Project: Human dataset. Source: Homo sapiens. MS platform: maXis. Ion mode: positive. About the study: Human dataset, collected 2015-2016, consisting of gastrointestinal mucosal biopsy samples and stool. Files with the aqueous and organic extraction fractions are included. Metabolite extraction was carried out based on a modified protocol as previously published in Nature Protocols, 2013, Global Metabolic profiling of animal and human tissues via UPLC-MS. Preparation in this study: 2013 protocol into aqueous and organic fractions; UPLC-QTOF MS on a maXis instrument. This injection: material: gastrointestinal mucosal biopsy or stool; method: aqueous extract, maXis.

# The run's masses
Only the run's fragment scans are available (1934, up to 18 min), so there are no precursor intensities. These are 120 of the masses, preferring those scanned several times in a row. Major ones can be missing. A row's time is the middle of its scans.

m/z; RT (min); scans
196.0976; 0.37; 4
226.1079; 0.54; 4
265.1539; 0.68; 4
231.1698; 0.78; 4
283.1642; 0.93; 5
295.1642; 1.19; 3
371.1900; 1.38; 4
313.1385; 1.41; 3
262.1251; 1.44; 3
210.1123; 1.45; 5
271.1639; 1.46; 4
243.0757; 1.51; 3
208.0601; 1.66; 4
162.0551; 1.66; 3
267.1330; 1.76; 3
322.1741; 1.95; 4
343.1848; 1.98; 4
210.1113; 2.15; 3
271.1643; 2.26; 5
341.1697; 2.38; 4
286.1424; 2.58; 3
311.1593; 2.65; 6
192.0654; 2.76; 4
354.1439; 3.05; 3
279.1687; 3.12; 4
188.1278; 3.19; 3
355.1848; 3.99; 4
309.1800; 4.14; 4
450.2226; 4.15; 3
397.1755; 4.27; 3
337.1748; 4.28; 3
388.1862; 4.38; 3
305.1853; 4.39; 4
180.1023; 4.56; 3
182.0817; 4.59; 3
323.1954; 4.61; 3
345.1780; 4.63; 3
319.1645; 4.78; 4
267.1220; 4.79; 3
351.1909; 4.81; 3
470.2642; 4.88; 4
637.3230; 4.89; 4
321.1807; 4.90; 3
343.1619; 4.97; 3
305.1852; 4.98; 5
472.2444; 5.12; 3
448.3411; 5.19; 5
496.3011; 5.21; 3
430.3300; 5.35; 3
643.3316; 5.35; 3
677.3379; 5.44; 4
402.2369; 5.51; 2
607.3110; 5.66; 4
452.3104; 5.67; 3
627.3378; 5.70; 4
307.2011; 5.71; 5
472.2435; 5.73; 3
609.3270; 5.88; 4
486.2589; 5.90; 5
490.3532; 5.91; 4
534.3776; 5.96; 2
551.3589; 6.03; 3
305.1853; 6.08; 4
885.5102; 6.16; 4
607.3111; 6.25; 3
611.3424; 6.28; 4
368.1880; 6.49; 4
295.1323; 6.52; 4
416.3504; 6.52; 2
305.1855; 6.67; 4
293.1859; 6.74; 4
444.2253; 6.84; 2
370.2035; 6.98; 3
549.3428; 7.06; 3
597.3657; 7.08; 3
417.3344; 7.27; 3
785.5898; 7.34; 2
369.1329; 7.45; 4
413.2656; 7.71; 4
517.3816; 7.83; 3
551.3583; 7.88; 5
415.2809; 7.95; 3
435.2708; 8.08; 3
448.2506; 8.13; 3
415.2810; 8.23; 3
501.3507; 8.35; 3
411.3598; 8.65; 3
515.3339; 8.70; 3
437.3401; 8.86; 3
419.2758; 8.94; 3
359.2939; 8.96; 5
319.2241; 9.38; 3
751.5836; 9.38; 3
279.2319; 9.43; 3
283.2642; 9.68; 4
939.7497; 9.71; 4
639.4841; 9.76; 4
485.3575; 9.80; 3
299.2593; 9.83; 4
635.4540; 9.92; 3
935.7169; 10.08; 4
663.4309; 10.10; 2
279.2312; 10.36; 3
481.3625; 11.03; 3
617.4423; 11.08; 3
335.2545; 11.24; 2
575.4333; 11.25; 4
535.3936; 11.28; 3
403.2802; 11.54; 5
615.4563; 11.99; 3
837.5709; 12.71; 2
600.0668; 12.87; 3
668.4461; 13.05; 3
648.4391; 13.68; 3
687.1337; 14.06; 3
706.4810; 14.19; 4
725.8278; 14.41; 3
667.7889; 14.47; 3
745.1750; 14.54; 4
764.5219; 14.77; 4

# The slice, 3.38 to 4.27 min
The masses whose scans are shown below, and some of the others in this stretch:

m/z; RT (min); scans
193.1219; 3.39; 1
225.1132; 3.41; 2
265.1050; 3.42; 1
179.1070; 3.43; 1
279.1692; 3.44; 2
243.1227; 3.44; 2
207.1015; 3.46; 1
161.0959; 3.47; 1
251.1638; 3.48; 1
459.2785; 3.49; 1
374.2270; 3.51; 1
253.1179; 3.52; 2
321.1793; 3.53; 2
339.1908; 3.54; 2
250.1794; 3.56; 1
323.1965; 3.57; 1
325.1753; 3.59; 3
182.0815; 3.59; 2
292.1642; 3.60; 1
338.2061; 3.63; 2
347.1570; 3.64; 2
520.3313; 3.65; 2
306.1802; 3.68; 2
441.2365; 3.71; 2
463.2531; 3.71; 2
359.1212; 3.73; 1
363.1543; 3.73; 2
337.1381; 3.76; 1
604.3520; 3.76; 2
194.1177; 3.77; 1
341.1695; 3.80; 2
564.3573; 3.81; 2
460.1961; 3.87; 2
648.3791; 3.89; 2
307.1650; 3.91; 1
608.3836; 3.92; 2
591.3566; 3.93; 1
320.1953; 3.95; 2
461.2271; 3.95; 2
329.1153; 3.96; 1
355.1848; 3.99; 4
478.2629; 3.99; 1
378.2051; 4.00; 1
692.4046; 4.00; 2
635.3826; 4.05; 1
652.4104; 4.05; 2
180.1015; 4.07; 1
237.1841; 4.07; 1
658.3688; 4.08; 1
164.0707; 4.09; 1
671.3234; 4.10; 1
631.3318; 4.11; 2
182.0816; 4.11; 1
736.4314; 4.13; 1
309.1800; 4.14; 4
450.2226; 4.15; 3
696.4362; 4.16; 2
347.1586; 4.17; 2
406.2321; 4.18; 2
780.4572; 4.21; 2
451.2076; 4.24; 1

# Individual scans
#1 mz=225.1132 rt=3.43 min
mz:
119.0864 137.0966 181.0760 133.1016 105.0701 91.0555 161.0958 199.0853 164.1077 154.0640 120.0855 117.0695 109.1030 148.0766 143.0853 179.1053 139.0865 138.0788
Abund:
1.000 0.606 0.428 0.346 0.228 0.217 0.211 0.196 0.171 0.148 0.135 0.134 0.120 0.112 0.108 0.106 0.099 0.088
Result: Best ion formula, uncertain: C12H17O4+. Another ion of the same compound would help confirm this.
Peak formulas, by exact mass:
  m/z 161.0958 C11H13O+ (CH2O2 + H2O lost)
  m/z 143.0853 C11H11+
  m/z 137.0966 C9H13O+ (C3H4O3 lost)
  m/z 133.1016 C10H13+ (C2H4O4 lost)
  m/z 119.0864 C9H11+
  m/z 117.0695 C9H9+
  m/z 105.0701 C8H9+
  m/z 91.0555 C7H7+

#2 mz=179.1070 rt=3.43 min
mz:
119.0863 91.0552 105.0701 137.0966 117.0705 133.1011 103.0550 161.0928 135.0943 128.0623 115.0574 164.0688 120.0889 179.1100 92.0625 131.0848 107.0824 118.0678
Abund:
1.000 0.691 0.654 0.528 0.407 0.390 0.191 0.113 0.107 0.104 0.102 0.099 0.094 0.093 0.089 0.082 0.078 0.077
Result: Ion formula C11H15O2+; adduct and structure open.
Peak formulas, by exact mass:
  m/z 137.0966 C9H13O+ (C2H2O lost)
  m/z 133.1011 C10H13+ (CH2O2 lost)
  m/z 131.0848 C10H11+ (CH4O2 lost)
  m/z 128.0623 C10H8+•
  m/z 119.0863 C9H11+ (C2H4O2 lost)
  m/z 117.0705 C9H9+ (C2H6O2 lost)
  m/z 105.0701 C8H9+ (C3H6O2 lost)
  m/z 103.0550 C8H7+ (C3H8O2 lost)
  m/z 91.0552 C7H7+ (C4H8O2 lost)

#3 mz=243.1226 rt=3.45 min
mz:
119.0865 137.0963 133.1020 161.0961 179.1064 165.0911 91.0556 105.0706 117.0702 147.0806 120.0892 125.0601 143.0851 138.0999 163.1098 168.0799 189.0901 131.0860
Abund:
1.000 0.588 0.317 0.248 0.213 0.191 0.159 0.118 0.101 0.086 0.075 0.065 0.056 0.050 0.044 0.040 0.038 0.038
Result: Ion formula C12H19O5+; adduct and structure open.
Peak formulas, by exact mass:
  m/z 179.1064 C11H15O2+ (CH2O2 + H2O lost)
  m/z 165.0911 C10H13O2+ (C2H6O3 lost)
  m/z 161.0961 C11H13O+
  m/z 147.0806 C10H11O+
  m/z 143.0851 C11H11+
  m/z 137.0963 C9H13O+
  m/z 133.1020 C10H13+
  m/z 125.0601 C7H9O2+
  m/z 119.0865 C9H11+
  m/z 117.0702 C9H9+
  m/z 105.0706 C8H9+

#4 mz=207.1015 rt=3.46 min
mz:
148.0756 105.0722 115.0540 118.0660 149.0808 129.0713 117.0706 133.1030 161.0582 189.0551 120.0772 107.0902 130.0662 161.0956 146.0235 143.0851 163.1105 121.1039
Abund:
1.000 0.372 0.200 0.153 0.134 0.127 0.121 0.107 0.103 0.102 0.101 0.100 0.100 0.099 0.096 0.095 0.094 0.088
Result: Best ion formula, uncertain: C12H15O3+. Some main peaks are unassigned, so the spectrum may be mixed.

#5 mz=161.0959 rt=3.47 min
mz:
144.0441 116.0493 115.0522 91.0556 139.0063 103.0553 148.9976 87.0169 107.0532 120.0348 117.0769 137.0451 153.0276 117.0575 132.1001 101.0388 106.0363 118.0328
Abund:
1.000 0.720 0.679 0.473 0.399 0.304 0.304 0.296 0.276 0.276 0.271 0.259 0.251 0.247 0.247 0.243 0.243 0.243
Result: Best ion formula, uncertain: C11H13O+. Another ion of the same compound would help confirm this. Some main peaks are unassigned, so the spectrum may be mixed.

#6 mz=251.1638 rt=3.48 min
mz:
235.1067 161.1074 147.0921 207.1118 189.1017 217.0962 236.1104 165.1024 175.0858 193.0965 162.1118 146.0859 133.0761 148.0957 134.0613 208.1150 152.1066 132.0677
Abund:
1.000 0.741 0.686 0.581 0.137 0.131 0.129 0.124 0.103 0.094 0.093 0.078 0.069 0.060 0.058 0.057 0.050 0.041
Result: Best ion formula, uncertain: C15H23O3+. This spectrum alone may not be enough to confirm it. Some main peaks are unassigned, so the spectrum may be mixed.

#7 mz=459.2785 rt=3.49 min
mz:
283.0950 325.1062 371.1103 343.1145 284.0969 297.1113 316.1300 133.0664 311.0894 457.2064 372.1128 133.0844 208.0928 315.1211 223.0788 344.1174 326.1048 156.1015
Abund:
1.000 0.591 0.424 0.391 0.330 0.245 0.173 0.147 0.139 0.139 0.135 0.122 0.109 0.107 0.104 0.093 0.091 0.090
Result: Best ion formula, uncertain: C20H43O11+. A better scan would help confirm this. Some main peaks are unassigned, so the spectrum may be mixed.

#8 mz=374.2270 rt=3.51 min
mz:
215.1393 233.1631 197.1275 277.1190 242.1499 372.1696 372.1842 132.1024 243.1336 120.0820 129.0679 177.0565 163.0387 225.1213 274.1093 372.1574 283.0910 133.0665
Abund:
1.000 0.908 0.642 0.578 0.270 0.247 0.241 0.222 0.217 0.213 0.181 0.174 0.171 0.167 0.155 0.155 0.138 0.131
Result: Best ion formula, uncertain: C17H32N3O6+.
Peak formulas, by exact mass:
  m/z 243.1336 C11H19N2O4+
  m/z 242.1499 C11H20N3O3+
  m/z 215.1393 C10H19N2O3+
  m/z 197.1275 C10H17N2O2+
  m/z 177.0565 C13H7N+•
  m/z 163.0387 C9H7O3+
  m/z 132.1024 C6H14NO2+
  m/z 120.0820 C8H10N+
Candidates for C17H31N3O6 [M+H]+, with the chance of each:
  CC(C)CC(NC(=O)C(CC(C)C)NC(=O)CCC(N)C(=O)O)C(=O)O: 5%
  Glu-Ile-Leu, CCC(C)C(NC(=O)C(N)CCC(=O)O)C(=O)NC(CC(C)C)C(=O)O: 4%
  Leu-Glu-Leu, CC(C)CC(N)C(=O)NC(CCC(=O)O)C(=O)NC(CC(C)C)C(=O)O: 4%
  Glu-Leu-Ile, CCC(C)C(NC(=O)C(CC(C)C)NC(=O)C(N)CCC(=O)O)C(=O)O: 4%
  none of these: 83%

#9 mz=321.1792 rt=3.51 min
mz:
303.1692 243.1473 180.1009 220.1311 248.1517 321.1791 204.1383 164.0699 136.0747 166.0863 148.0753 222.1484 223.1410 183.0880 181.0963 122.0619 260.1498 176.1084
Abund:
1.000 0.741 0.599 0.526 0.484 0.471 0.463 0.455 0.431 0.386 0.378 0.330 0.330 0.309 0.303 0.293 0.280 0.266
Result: Likely formula C17H24N2O4 ([M+H]+, ion C17H25N2O4+).
Peak formulas, by exact mass:
  m/z 321.1791 C17H25N2O4+ precursor
  m/z 303.1692 C17H23N2O3+ (H2O lost)
  m/z 248.1517 C14H20N2O2+•
  m/z 222.1484 C13H20NO2+ (C4H5NO2 lost)
  m/z 204.1383 C13H18NO+
  m/z 183.0880 C9H13NO3+•
  m/z 181.0963 C9H13N2O2+
  m/z 180.1009 C10H14NO2+
  m/z 176.1084 C11H14NO+
  m/z 166.0863 C9H12NO2+
  m/z 164.0699 C9H10NO2+
  m/z 148.0753 C9H10NO+
  m/z 136.0747 C8H10NO+

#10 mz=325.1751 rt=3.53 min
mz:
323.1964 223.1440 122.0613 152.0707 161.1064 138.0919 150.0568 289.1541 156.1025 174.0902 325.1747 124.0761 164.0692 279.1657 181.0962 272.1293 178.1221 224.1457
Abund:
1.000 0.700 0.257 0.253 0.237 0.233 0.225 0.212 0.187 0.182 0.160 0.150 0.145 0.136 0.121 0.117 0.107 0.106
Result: Mass differences fit 2 H2O to 289.1541. Low-mass fragments fit 156.1025 C8H14NO2+, 138.0919 C8H12NO+. No confident formula. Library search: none.

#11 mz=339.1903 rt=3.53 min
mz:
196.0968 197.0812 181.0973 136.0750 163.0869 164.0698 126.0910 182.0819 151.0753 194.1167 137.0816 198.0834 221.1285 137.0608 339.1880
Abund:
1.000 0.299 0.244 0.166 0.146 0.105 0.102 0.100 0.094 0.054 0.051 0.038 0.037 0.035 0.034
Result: Best ion formula, uncertain: C17H27N2O5+. Another ion of the same compound would help confirm this.
Peak formulas, by exact mass:
  m/z 339.1880 C17H27N2O5+ precursor
  m/z 197.0812 C10H13O4+
  m/z 196.0968 C10H14NO3+
  m/z 194.1167 C11H16NO2+
  m/z 182.0819 C9H12NO3+
  m/z 181.0973 C9H13N2O2+
  m/z 164.0698 C9H10NO2+
  m/z 163.0869 C9H11N2O+
  m/z 151.0753 C9H11O2+
  m/z 137.0816 C5H13O4+
  m/z 136.0750 C8H10NO+
  m/z 126.0910 C7H12NO+

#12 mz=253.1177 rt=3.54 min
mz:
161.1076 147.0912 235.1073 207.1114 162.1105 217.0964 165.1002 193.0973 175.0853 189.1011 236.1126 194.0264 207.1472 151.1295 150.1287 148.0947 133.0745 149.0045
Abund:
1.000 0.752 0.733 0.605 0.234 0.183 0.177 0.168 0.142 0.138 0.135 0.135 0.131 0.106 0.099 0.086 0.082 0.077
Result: Tentatively 3-ethyl-2,5-pyrazinedipropanoic acid, CCc1nc(CCC(=O)O)cnc1CCC(=O)O or a related isomer (C12H16N2O4, [M+H]+). Class: Diazines.
Peak formulas, by exact mass:
  m/z 235.1073 C12H15N2O3+ (H2O lost)
  m/z 217.0964 C12H13N2O2+ (2 H2O lost)
  m/z 207.1114 C11H15N2O2+ (CH2O2 lost)
  m/z 193.0973 C10H13N2O2+ (C2H4O2 lost)
  m/z 189.1011 C11H13N2O+ (CH2O2 + H2O lost)
  m/z 161.1076 C10H13N2+ (C2H4O4 lost)
  m/z 150.1287 C10H16N+
  m/z 147.0912 C9H11N2+
Candidates for C12H16N2O4 [M+H]+, with the chance of each:
  3-ethyl-2,5-pyrazinedipropanoic acid, CCc1nc(CCC(=O)O)cnc1CCC(=O)O: 43%
  Cc1nc(CCC(=O)O)c(C)nc1CCC(=O)O: 11%
  O=C(O)CCCc1cnc(CCCC(=O)O)cn1 (in silico): 3%
  none of these: 43%

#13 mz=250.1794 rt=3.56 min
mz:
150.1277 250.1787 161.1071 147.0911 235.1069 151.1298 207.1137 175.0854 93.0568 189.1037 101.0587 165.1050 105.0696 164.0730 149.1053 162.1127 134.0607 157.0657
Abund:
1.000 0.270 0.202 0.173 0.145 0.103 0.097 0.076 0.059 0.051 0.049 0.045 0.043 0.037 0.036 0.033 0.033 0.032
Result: Ion formula C15H24NO2+; adduct and structure open.
Peak formulas, by exact mass:
  m/z 250.1787 C15H24NO2+ precursor
  m/z 150.1277 C10H16N+
  m/z 105.0696 C8H9+
  m/z 101.0587 C5H9O2+
Candidates for C15H23NO2 [M+H]+, with the chance of each:
  N-(4-butylphenyl)-5-hydroxypentanamide, CCCCc1ccc(NC(=O)CCCCO)cc1: 34%
  none of these: 66%

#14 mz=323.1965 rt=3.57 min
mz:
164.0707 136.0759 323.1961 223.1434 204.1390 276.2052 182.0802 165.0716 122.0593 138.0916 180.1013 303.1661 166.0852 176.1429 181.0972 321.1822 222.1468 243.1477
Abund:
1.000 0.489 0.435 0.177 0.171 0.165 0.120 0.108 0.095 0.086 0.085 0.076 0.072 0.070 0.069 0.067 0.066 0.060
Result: Tentative formulas, best first: C17H27N2O4+ 0.30. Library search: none.

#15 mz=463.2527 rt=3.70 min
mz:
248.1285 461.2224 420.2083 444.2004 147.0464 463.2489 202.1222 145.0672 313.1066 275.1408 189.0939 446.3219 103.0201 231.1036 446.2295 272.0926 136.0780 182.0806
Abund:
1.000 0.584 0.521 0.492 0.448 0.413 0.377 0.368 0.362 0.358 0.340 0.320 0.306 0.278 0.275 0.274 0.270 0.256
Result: Mass differences fit NH3 to 446.2295. No confident formula. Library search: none.

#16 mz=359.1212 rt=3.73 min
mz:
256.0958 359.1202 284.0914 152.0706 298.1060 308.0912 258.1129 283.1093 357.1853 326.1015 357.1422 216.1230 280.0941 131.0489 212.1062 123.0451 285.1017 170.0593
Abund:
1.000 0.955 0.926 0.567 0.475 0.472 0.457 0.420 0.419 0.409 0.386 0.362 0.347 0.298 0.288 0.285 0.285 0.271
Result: Mass differences fit C2H5NO2 to 284.0914. Low-mass fragments fit 123.0451 C7H7O2+. No confident formula. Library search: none.

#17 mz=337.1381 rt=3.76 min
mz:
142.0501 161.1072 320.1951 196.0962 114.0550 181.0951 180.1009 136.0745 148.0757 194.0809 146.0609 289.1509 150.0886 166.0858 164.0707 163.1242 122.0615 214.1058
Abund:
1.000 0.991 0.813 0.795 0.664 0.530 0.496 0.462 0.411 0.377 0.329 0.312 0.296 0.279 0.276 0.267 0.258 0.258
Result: Mass differences fit C6H8O6 to 161.1072. Low-mass fragments fit 161.1072 C10H13N2+, 142.0501 C6H8NO3+, 114.0550 C5H8NO2+. No confident formula. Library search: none.

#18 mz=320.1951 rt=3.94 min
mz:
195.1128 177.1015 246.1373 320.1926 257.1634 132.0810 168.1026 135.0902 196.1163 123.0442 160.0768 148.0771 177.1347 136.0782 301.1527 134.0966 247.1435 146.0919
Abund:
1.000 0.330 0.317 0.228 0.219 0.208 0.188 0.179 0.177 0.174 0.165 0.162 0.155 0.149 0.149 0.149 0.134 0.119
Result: Likely formula C17H25N3O3 ([M+H]+, ion C17H26N3O3+). A better scan would help confirm this.
Peak formulas, by exact mass:
  m/z 257.1634 C16H21N2O+ (CH5NO2 lost)
  m/z 246.1373 C14H18N2O2+•
  m/z 195.1128 C10H15N2O2+
  m/z 177.1015 C10H13N2O+
  m/z 168.1026 C9H14NO2+
  m/z 160.0768 C10H10NO+
  m/z 146.0919 C5H12N3O2+
  m/z 134.0966 C9H12N+
  m/z 132.0810 C9H10N+
  m/z 123.0442 C7H7O2+

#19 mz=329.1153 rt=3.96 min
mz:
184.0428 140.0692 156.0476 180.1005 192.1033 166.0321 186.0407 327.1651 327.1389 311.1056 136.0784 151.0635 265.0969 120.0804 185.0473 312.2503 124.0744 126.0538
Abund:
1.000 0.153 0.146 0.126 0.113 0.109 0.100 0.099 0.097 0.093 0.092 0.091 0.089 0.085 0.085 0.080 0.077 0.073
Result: Best ion formula, uncertain: C14H21N2O5S+.
Peak formulas, by exact mass:
  m/z 311.1056 C14H19N2O4S+ (H2O lost)
  m/z 192.1033 C11H14NO2+
  m/z 186.0407 C7H8NO5+
  m/z 184.0428 C8H10NO2S+
  m/z 166.0321 C8H8NOS+
  m/z 156.0476 C7H10NOS+
  m/z 136.0784 C5H14NOS+
  m/z 126.0538 C6H8NO2+
  m/z 120.0804 C8H10N+

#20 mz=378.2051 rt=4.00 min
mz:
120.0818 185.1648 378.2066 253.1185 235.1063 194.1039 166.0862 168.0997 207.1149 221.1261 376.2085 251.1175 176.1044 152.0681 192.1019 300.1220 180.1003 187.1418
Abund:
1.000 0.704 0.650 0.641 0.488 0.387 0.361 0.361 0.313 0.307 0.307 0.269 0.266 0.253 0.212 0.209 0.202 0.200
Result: Low-mass fragments fit 120.0818 C8H10N+. Possible markers: 120.0818 (phenylalanine immonium). No confident formula. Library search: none.

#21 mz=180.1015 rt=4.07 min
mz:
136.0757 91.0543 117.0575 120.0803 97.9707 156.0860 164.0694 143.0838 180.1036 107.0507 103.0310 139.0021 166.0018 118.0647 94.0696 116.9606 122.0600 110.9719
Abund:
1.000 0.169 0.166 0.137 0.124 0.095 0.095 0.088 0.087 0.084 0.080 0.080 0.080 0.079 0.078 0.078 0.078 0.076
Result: Ion formula C10H14NO2+; adduct and structure open. Possibly formed in the source.
Peak formulas, by exact mass:
  m/z 180.1036 C10H14NO2+ precursor
  m/z 136.0757 C8H10NO+ (C2H4O lost)
  m/z 122.0600 C7H8NO+ (C3H6O lost)
  m/z 120.0803 C8H10N+ (C2H4O2 lost)
  m/z 118.0647 C8H8N+ (C2H6O2 lost)
  m/z 117.0575 C8H7N+•
  m/z 91.0543 C7H7+ (C3H7NO2 lost)

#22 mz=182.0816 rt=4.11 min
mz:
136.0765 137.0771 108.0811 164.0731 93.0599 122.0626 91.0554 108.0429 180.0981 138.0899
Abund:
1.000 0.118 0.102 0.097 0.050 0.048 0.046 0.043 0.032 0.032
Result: Likely formula C9H11NO3 ([M+H]+, ion C9H12NO3+).
Peak formulas, by exact mass:
  m/z 136.0765 C8H10NO+ (CH2O2 lost)
  m/z 108.0811 C7H10N+ (C2H2O3 lost)
  m/z 91.0554 C7H7+ (C2H5NO3 lost)

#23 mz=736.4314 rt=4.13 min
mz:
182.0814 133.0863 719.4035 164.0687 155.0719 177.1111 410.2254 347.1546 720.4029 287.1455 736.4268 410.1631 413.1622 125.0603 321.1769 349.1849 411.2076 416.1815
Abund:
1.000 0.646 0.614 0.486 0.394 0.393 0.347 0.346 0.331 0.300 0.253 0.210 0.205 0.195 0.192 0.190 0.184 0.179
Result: Ion formula C32H66NO17+; adduct and structure open.
Peak formulas, by exact mass:
  m/z 736.4268 C32H66NO17+ precursor
  m/z 720.4029 C31H62NO17+ (CH4 lost)
  m/z 719.4035 C32H63O17+ (NH3 lost)
  m/z 349.1849 C16H29O8+
  m/z 347.1546 C12H27O11+
  m/z 182.0814 C9H12NO3+
  m/z 177.1111 C8H17O4+
  m/z 155.0719 C11H9N+•
  m/z 133.0863 C6H13O3+
  m/z 125.0603 C7H9O2+

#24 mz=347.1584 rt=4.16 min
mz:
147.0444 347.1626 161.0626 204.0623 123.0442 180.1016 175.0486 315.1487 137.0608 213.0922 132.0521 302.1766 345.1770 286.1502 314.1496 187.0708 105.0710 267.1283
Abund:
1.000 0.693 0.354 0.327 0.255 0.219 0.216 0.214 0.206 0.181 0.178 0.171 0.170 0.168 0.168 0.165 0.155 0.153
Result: Low-mass fragments fit 137.0608 C8H9O2+, 105.0710 C8H9+. No confident formula. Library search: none.

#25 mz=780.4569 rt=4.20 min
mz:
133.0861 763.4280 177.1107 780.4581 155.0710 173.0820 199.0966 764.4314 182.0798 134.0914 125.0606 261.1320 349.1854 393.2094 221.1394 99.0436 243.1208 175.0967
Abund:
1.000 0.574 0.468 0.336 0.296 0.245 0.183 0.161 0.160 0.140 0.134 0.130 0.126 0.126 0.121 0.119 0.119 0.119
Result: Low-mass fragments fit 155.0710 C8H11O3+, 125.0606 C7H9O2+. No confident formula. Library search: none.

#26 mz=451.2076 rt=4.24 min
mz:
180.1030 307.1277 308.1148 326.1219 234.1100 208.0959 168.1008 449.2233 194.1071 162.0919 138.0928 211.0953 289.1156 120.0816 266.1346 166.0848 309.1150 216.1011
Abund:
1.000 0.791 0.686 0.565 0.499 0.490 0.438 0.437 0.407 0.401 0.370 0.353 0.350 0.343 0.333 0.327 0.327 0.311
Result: Low-mass fragments fit 120.0816 C8H10N+. Possible markers: 120.0816 (phenylalanine immonium). No confident formula. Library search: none.

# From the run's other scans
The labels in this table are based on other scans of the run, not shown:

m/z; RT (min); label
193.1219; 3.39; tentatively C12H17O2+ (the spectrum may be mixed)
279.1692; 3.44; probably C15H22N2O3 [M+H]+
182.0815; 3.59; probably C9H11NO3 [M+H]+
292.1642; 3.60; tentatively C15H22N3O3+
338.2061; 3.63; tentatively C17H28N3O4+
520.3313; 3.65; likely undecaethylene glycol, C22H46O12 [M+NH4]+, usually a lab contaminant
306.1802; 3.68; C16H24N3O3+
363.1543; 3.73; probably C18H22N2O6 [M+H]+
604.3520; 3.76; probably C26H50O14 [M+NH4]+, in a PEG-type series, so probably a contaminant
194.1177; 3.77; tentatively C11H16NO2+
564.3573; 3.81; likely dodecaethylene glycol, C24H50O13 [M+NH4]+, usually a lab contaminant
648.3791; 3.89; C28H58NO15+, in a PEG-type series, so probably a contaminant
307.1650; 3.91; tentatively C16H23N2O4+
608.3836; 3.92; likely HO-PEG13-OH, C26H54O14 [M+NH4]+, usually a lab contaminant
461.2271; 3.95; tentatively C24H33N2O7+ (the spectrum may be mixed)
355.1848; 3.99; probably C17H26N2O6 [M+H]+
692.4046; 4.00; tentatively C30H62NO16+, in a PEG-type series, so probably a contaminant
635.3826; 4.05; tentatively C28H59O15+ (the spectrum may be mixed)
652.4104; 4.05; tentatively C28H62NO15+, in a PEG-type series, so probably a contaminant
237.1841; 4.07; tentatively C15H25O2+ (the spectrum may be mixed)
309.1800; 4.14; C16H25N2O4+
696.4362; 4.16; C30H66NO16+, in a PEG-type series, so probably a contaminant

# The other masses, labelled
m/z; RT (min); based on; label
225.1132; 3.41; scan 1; tentatively C12H17O4+
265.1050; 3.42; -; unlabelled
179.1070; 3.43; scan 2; C11H15O2+
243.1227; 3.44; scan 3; C12H19O5+
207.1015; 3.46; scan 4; tentatively C12H15O3+ (the spectrum may be mixed)
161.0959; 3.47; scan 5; tentatively C11H13O+ (the spectrum may be mixed)
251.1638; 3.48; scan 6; tentatively C15H23O3+ (the spectrum may be mixed)
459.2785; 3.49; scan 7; tentatively C20H43O11+ (the spectrum may be mixed)
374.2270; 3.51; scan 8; tentatively C17H32N3O6+
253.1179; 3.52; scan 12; tentatively 3-ethyl-2,5-pyrazinedipropanoic acid or an isomer, C12H16N2O4 [M+H]+
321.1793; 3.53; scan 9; probably C17H24N2O4 [M+H]+
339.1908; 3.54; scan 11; tentatively C17H27N2O5+
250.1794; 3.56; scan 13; C15H24NO2+
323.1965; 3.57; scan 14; unlabelled
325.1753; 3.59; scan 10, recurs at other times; unlabelled (perhaps background, or a peak's tail)
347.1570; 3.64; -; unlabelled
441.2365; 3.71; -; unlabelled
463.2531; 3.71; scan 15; unlabelled
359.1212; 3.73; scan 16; unlabelled
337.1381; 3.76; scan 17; unlabelled
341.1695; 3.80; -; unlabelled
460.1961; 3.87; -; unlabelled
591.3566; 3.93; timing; probably [M+H]+ of the molecule that gives 608.3836 (likely HO-PEG13-OH), usually a lab contaminant
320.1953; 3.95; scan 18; probably C17H25N3O3 [M+H]+
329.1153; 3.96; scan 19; tentatively C14H21N2O5S+
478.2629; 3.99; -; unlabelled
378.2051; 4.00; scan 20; unlabelled
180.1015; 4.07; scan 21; C10H14NO2+
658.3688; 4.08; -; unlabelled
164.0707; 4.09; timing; probably [M+H-H2O]+ of the molecule that gives 182.0816 (C9H11NO3)
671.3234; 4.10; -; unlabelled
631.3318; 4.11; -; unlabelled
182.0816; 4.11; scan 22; probably C9H11NO3 [M+H]+
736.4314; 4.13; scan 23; C32H66NO17+, in a PEG-type series, so probably a contaminant
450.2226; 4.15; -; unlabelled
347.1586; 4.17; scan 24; unlabelled
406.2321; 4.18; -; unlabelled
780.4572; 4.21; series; likely an ethoxylated polymer, one of a series 44.026 Da apart in neutral mass
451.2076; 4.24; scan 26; unlabelled

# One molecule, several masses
- At 3.92 min, 2 masses probably come from one molecule, likely HO-PEG13-OH (C26H54O14), usually a lab contaminant: 608.3836 [M+NH4]+ and 591.3566 [M+H]+.
- At 4.11 min, 2 masses probably come from one molecule, C9H11NO3: 182.0816 [M+H]+ and 164.0707 [M+H-H2O]+.